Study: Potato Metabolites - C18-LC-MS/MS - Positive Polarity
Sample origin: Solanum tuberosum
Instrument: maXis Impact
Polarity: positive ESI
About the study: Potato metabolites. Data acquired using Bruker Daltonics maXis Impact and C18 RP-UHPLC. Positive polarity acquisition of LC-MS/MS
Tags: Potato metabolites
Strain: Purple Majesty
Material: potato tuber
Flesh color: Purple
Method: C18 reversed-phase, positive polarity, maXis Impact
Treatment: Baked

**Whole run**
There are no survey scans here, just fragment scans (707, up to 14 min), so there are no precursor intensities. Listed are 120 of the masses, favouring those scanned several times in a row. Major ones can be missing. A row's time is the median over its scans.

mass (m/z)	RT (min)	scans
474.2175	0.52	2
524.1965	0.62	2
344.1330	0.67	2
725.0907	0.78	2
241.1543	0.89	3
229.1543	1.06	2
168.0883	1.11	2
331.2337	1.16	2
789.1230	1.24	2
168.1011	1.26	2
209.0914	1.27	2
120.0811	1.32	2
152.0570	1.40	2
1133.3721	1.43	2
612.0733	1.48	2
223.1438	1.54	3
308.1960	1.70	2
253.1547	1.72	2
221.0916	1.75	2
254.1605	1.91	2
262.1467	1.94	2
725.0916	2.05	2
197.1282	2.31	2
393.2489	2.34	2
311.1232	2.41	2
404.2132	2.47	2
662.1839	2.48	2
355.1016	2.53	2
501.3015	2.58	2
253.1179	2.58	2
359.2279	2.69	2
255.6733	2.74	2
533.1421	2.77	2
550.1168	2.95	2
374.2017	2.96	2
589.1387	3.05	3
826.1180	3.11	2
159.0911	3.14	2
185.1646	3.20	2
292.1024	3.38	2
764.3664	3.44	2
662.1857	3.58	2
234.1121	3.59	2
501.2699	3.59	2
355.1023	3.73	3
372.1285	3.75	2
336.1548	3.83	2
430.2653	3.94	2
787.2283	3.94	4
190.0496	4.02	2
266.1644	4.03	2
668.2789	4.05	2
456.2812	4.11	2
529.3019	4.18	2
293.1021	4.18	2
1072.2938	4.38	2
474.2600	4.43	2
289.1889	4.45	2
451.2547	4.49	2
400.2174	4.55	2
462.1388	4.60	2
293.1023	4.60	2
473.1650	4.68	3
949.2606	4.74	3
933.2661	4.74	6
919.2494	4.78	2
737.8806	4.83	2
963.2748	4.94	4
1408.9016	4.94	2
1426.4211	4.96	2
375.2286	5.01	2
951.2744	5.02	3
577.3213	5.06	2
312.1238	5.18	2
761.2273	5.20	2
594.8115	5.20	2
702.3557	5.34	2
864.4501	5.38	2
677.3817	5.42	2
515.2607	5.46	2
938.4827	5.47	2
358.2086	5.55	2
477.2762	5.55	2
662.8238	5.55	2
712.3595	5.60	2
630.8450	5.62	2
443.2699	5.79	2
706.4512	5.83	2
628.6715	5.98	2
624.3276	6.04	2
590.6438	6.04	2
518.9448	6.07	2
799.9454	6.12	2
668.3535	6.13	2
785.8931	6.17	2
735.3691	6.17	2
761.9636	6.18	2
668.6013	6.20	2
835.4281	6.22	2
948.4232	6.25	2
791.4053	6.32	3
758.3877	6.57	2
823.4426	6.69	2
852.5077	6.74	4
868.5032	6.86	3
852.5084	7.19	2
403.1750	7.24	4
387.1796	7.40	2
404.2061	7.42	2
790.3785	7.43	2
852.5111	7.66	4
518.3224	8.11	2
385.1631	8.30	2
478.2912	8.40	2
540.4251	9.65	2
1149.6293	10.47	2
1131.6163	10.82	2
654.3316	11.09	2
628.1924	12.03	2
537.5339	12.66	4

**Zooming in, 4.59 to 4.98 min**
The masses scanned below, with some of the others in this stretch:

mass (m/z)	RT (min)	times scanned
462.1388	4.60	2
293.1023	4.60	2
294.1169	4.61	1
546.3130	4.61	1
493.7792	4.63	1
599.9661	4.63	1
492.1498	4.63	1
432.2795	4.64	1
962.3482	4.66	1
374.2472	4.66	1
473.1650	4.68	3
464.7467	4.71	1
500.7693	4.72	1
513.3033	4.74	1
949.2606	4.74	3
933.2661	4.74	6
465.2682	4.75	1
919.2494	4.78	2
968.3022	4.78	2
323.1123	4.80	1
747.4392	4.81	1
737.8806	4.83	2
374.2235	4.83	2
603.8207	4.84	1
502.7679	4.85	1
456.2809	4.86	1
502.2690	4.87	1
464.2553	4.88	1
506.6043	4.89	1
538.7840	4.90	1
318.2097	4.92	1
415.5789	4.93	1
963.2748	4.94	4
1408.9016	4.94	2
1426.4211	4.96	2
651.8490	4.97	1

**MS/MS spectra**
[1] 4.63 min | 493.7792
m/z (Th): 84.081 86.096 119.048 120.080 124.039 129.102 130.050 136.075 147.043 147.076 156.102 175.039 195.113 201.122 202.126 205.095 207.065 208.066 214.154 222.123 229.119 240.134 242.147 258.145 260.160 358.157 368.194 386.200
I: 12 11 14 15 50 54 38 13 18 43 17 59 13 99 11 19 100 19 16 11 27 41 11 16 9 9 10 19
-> Small ions: 147.076 C5H11N2O3+, 130.050 C5H8NO3+, 120.080 C8H10N+, 86.096 C5H12N+, 84.081 C5H10N+. Often a marker: 120.080 (phenylalanine immonium); isomers are possible.

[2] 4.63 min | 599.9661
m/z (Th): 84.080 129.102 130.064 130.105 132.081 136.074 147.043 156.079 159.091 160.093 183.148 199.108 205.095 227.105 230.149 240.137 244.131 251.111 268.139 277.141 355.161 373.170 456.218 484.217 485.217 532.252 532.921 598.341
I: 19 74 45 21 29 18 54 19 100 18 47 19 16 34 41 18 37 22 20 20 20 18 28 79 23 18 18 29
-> Small ions: 159.091 C10H11N2+, 132.081 C9H10N+, 84.080 C5H10N+. Often a marker: 159.091 (tryptophan immonium), 84.080 (lysine or pipecolate immonium); isomers are possible.

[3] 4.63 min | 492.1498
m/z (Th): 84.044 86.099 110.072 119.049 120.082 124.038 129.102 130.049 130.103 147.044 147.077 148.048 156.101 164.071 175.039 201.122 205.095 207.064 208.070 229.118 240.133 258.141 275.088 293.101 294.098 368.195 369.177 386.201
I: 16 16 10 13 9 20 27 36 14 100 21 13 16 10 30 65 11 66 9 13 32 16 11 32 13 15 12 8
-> C23H26NO11+; most likely C23H25NO11 as [M+H]+. No structure assigned. Class: Cinnamic acids and derivatives. A better scan would help confirm this.
Fragment ions:
84.044 C4H6NO+
119.049 C8H7O+
124.038 C6H6NO2+
130.049 C5H8NO3+
147.044 C9H7O2+
156.101 C8H14NO2+
164.071 C9H10NO2+
175.039 C10H7O3+
207.064 C11H11O4+
258.141 C20H18+•
293.101 C15H17O6+
294.098 C14H16NO6+
Structure candidates for C23H25NO11 [M+H]+, most likely first:
COc1cc(C=CC(=O)OCC2OC(OC(=O)c3cccnc3)C(O)C(O)C2O)cc(OC)c1O (in silico): 19%
not listed: 81%

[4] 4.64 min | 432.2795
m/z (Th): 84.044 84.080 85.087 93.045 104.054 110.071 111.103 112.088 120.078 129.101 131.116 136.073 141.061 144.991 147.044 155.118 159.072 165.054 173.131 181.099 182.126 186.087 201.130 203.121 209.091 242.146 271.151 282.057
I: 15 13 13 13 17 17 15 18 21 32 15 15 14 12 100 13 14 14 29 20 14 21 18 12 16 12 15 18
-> Small ions: 155.118 C8H15N2O+, 93.045 C5H5N2+, 84.080 C5H10N+, 84.044 C4H6NO+.

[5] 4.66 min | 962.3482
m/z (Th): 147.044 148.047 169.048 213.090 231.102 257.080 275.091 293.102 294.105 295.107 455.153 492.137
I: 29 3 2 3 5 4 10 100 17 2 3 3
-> Tentative composition C42H60NO24+.
Fragment ions:
147.044 C9H7O2+
231.102 C14H15O3+
257.080 C15H13O4+
275.091 C15H15O5+
293.102 C15H17O6+

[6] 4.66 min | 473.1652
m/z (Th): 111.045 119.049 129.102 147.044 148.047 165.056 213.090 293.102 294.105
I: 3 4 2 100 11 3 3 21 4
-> C21H29O12+; most likely C21H28O12 as [M+H]+. No structure assigned.
Fragment ions:
119.049 C8H7O+
147.044 C9H7O2+
293.102 C15H17O6+
Structure candidates for C21H28O12 [M+H]+, most likely first:
CC1OC(OCC2OC(O)C(O)C(O)C2O)C(O)C(O)C1OC(=O)C=Cc1ccc(O)cc1 (in silico): 10%
CC1OC(OCC2OC(O)C(O)C(O)C2O)C(OC(=O)C=Cc2ccc(O)cc2)C(O)C1O (in silico): 5%
not listed: 85%

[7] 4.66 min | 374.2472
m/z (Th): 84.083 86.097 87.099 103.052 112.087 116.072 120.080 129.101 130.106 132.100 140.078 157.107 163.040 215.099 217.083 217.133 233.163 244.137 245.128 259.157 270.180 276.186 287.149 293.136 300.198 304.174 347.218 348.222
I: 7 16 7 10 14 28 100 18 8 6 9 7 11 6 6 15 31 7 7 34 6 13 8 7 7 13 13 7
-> Small ions: 120.080 C8H10N+, 86.097 C5H12N+. Often a marker: 120.080 (phenylalanine immonium), 86.097 (leucine or isoleucine immonium); isomers are possible.

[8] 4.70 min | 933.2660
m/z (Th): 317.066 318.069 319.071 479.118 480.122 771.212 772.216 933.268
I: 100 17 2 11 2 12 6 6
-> [M]+, C43H49O23, COc1cc(-c2[o+]c3cc(O)cc(OC4OC(CO)C(O)C(O)C4O)c3cc2OC2OC(COC3OC(C)C(OC(=O)C=Cc4ccc(O)cc4)C(O)C3O)C(O)C(O)C2O)cc(O)c1O, Petunidin-3-coumaroyl rutinoside-5-glucoside [level 2] Regioisomers cannot be ruled out by MS2. Belongs to Flavonoids.
Fragment ions:
317.066 C16H13O7+
479.118 C22H23O12+
771.212 C37H39O18+
933.268 C43H49O23+ precursor

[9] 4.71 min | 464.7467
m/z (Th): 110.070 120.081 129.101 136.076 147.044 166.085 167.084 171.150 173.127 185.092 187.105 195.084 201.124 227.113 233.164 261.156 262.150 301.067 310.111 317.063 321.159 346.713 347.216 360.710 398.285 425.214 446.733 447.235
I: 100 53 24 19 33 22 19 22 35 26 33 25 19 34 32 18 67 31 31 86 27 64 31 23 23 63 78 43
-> Small ions: 171.150 C9H19N2O+, 136.076 C8H10NO+, 120.081 C8H10N+, 110.070 C5H8N3+. Often a marker: 136.076 (tyrosine immonium), 120.081 (phenylalanine immonium), 110.070 (histidine immonium); isomers are possible.

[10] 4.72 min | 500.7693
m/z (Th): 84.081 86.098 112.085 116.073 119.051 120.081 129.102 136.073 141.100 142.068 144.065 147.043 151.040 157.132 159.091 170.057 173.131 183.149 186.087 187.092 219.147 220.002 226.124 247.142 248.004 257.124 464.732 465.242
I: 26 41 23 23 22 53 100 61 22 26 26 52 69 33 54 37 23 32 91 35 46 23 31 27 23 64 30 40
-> Small ions: 144.065 C6H10NO3+, 120.081 C8H10N+, 84.081 C5H10N+. Often a marker: 120.081 (phenylalanine immonium), 84.081 (lysine or pipecolate immonium); isomers are possible.

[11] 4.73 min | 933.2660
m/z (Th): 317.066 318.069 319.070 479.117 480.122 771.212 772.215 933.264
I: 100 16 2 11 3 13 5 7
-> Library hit: Petunidin-3-coumaroyl rutinoside-5-glucoside; C43H49O23; [M]+; COc1cc(-c2[o+]c3cc(O)cc(OC4OC(CO)C(O)C(O)C4O)c3cc2OC2OC(COC3OC(C)C(OC(=O)C=Cc4ccc(O)cc4)C(O)C3O)C(O)C(O)C2O)cc(O)c1O. Regioisomers cannot be ruled out by MS2. Compound class: Flavonoids.
Fragment ions:
317.066 C16H13O7+
479.117 C22H23O12+
771.212 C37H39O18+
933.264 C43H49O23+ precursor

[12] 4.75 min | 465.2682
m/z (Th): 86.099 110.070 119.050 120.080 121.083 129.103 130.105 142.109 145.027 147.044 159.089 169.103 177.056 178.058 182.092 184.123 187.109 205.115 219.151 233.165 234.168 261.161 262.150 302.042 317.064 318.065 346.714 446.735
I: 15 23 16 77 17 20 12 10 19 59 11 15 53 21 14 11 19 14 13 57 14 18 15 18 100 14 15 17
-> C23H37N4O6+; most likely C23H36N4O6 as [M+H]+. No structure assigned. A better scan would help confirm this.
Fragment ions:
110.070 C5H8N3+
119.050 C8H7O+
120.080 C8H10N+
147.044 C9H7O2+
177.056 C10H9O3+
182.092 C8H12N3O2+
187.109 C11H13N3+•
233.165 C14H21N2O+
261.161 C15H21N2O2+

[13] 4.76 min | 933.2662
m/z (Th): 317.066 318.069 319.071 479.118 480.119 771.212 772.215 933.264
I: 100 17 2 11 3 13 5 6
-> [M]+, C43H49O23, COc1cc(-c2[o+]c3cc(O)cc(OC4OC(CO)C(O)C(O)C4O)c3cc2OC2OC(COC3OC(C)C(OC(=O)C=Cc4ccc(O)cc4)C(O)C3O)C(O)C(O)C2O)cc(O)c1O, Petunidin-3-coumaroyl rutinoside-5-glucoside [level 2] A positional isomer or stereoisomer could give the same spectrum. Class: Phenylpropanoids and polyketides / Flavonoids.
Fragment ions:
317.066 C16H13O7+
479.118 C22H23O12+
771.212 C37H39O18+
933.264 C43H49O23+ precursor

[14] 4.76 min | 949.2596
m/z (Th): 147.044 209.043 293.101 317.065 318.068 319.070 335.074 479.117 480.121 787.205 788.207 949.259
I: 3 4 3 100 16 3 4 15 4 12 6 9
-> Tentatively COc1cc(-c2[o+]c3cc(O)cc(OC4OC(CO)C(O)C(O)C4O)c3cc2OC2OC(COC3OC(C)C(OC(=O)C=Cc4ccc(O)c(O)c4)C(O)C3O)C(O)C(O)C2O)cc(O)c1O or a related isomer (C43H49O24, [M]+). Class: Flavonoids.
Fragment ions:
209.043 C10H9O5+
317.065 C16H13O7+
335.074 C16H15O8+
479.117 C22H23O12+
787.205 C37H39O19+
949.259 C43H49O24+ precursor
Structure candidates for C43H49O24 [M]+, most likely first:
COc1cc(-c2[o+]c3cc(O)cc(OC4OC(CO)C(O)C(O)C4O)c3cc2OC2OC(COC3OC(C)C(OC(=O)C=Cc4ccc(O)c(O)c4)C(O)C3O)C(O)C(O)C2O)cc(O)c1O: 38%
COc1cc(-c2[o+]c3cc(O)cc(OC4OC(CO)C(O)C(O)C4O)c3cc2OC2OC(COC3OC(C)C(O)C(O)C3O)C(O)C(OC(=O)C=Cc3ccc(O)c(O)c3)C2O)cc(O)c1O: 6%
not listed: 56%

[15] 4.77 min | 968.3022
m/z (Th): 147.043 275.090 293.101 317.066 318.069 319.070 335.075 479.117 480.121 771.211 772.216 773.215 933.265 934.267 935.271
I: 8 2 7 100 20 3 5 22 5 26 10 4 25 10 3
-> Tentative composition C43H54NO24+.
Fragment ions:
147.043 C9H7O2+
293.101 C15H17O6+
317.066 C16H13O7+
335.075 C16H15O8+
479.117 C22H23O12+
771.211 C37H39O18+
933.265 C43H49O23+ loss of H2O + NH3

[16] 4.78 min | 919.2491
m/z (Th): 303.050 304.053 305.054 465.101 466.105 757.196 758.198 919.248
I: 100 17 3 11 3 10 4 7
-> Tentatively Delphinidin-3-coumaroyl rutinoside-5-glucoside, CC1OC(OCC2OC(Oc3cc4c(OC5OC(CO)C(O)C(O)C5O)cc(O)cc4[o+]c3-c3cc(O)c(O)c(O)c3)C(O)C(O)C2O)C(O)C(O)C1OC(=O)C=Cc1ccc(O)cc1 or a related isomer (C42H47O23, [M]+). Class: Flavonoids.
Fragment ions:
303.050 C15H11O7+
465.101 C21H21O12+
757.196 C36H37O18+
919.248 C42H47O23+ precursor

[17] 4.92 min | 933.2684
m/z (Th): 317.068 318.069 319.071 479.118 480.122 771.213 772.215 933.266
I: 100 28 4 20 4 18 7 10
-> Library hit: Petunidin-3-coumaroyl rutinoside-5-glucoside; C43H49O23; [M]+; COc1cc(-c2[o+]c3cc(O)cc(OC4OC(CO)C(O)C(O)C4O)c3cc2OC2OC(COC3OC(C)C(OC(=O)C=Cc4ccc(O)cc4)C(O)C3O)C(O)C(O)C2O)cc(O)c1O. Stereochemistry is not determined. Belongs to Flavonoids.
Fragment ions:
479.118 C22H23O12+
771.213 C37H39O18+
933.266 C43H49O23+ precursor

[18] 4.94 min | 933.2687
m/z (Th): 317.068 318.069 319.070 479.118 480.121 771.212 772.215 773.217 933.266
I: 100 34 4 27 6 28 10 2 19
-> Level 2: Petunidin-3-coumaroyl rutinoside-5-glucoside | C43H49O23 | [M]+ | COc1cc(-c2[o+]c3cc(O)cc(OC4OC(CO)C(O)C(O)C4O)c3cc2OC2OC(COC3OC(C)C(OC(=O)C=Cc4ccc(O)cc4)C(O)C3O)C(O)C(O)C2O)cc(O)c1O No standard was run, so an isomer is possible. Belongs to Phenylpropanoids and polyketides / Flavonoids.
Fragment ions:
479.118 C22H23O12+
771.212 C37H39O18+
933.266 C43H49O23+ precursor

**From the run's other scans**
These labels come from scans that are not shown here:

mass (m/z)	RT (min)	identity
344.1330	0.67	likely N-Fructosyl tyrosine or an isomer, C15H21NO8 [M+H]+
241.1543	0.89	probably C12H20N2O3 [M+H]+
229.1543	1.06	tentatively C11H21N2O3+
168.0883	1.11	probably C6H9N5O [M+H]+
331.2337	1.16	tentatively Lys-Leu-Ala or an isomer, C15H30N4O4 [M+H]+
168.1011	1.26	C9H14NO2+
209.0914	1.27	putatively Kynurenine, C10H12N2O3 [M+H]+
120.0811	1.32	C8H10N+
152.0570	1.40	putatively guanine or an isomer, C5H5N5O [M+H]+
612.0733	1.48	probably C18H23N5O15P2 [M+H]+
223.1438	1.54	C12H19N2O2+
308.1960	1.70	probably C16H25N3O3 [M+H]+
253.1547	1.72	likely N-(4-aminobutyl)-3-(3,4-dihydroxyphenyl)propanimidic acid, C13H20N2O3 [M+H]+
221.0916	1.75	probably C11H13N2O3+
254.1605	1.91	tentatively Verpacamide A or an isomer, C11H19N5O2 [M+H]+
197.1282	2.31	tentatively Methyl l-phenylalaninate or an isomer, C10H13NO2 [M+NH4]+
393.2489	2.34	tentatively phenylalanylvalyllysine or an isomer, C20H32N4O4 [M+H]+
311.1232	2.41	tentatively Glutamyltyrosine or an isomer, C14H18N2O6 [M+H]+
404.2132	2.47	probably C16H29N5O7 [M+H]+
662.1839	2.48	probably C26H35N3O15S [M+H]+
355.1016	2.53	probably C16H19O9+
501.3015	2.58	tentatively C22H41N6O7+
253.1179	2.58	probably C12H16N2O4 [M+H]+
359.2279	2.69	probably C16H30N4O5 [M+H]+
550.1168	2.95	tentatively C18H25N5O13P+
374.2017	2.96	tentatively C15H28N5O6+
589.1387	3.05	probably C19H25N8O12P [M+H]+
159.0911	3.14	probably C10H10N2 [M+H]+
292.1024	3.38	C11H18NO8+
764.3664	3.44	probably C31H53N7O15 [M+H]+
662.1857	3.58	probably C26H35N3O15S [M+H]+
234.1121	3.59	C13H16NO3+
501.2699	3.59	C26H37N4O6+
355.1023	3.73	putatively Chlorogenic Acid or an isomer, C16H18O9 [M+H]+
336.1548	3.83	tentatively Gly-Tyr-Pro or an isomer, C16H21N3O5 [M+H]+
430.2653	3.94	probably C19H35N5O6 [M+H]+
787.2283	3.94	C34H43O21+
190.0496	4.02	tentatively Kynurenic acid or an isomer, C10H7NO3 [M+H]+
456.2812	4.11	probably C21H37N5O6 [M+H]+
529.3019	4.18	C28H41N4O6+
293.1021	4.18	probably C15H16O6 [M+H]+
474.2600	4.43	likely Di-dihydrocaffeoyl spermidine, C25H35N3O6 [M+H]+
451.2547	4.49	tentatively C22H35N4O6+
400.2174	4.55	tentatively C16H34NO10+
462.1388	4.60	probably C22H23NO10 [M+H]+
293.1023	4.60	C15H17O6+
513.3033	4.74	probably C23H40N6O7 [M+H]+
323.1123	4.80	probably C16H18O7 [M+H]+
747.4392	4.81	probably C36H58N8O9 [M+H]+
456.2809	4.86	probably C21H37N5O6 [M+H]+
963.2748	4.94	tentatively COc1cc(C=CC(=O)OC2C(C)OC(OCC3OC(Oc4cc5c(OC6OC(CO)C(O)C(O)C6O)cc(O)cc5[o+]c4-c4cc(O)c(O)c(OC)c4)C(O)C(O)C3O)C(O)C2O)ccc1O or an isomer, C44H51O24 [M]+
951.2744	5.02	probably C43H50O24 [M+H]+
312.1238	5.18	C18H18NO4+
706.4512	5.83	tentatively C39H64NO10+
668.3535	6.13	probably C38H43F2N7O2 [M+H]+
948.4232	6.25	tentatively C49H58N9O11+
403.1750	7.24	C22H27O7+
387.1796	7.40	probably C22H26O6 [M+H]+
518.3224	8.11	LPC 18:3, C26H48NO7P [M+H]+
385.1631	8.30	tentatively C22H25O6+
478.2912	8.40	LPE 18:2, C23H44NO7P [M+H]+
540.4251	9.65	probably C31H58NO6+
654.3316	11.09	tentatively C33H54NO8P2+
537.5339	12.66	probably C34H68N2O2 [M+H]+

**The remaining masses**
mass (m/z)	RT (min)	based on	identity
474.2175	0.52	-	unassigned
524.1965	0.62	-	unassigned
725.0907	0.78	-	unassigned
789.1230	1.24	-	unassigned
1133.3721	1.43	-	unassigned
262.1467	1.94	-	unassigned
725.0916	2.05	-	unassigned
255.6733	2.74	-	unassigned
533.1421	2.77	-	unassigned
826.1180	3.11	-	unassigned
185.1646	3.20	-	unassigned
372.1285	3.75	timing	probably [M+NH4]+ of the molecule that gives 355.1023 (putatively Chlorogenic Acid or an isomer)
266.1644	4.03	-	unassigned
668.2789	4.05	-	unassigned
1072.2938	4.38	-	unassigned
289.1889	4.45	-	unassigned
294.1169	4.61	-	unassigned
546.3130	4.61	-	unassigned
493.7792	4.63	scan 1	unassigned
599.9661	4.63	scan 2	unassigned
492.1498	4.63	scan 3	probably C23H25NO11 [M+H]+
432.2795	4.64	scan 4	unassigned
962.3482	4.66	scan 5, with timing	probably [2M+NH4]+ of the molecule that gives 473.1650 (C21H28O12)
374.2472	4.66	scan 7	unassigned
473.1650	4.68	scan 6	probably C21H28O12 [M+H]+
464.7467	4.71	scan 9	unassigned
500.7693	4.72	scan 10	unassigned
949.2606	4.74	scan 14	tentatively COc1cc(-c2[o+]c3cc(O)cc(OC4OC(CO)C(O)C(O)C4O)c3cc2OC2OC(COC3OC(C)C(OC(=O)C=Cc4ccc(O)c(O)c4)C(O)C3O)C(O)C(O)C2O)cc(O)c1O or an isomer, C43H49O24 [M]+
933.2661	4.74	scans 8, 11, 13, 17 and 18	putatively Petunidin-3-coumaroyl rutinoside-5-glucoside or an isomer, C43H49O23 [M]+
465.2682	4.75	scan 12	probably C23H36N4O6 [M+H]+
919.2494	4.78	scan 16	tentatively Delphinidin-3-coumaroyl rutinoside-5-glucoside or an isomer, C42H47O23 [M]+
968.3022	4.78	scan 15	tentatively C43H54NO24+
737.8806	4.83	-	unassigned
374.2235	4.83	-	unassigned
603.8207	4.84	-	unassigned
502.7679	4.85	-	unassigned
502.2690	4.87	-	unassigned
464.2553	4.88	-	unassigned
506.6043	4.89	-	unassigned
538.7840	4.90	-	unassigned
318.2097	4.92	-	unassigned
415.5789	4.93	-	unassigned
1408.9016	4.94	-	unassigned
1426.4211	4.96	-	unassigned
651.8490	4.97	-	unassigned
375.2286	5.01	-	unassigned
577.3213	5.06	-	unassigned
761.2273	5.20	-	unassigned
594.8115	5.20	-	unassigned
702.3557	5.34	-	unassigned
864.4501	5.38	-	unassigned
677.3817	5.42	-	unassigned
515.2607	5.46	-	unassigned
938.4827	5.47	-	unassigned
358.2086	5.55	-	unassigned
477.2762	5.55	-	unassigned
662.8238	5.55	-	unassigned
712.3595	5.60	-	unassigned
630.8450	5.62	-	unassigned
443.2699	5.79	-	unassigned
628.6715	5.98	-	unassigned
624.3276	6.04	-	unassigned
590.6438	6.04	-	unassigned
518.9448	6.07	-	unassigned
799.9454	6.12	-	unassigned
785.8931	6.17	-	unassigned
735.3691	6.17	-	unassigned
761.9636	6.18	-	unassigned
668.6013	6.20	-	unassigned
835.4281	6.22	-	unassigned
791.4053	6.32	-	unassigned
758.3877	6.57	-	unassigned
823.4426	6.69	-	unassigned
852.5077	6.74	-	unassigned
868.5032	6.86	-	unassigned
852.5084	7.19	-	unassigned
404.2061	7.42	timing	probably [M+NH4]+ of the molecule that gives 387.1796 (C22H26O6)
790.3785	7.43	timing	probably [2M+NH4]+ of the molecule that gives 387.1796 (C22H26O6)
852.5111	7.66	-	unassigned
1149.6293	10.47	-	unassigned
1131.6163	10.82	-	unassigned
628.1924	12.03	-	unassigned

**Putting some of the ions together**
- At 3.73 min, 2 masses probably come from one molecule, putatively Chlorogenic Acid or an isomer (C16H18O9): 355.1023 [M+H]+ and 372.1285 [M+NH4]+.
- At 4.68 min, 2 masses probably come from one molecule, C21H28O12: 473.1650 [M+H]+ and 962.3482 [2M+NH4]+.
- At 7.40 min, 3 masses probably come from one molecule, C22H26O6: 387.1796 [M+H]+, 404.2061 [M+NH4]+ and 790.3785 [2M+NH4]+.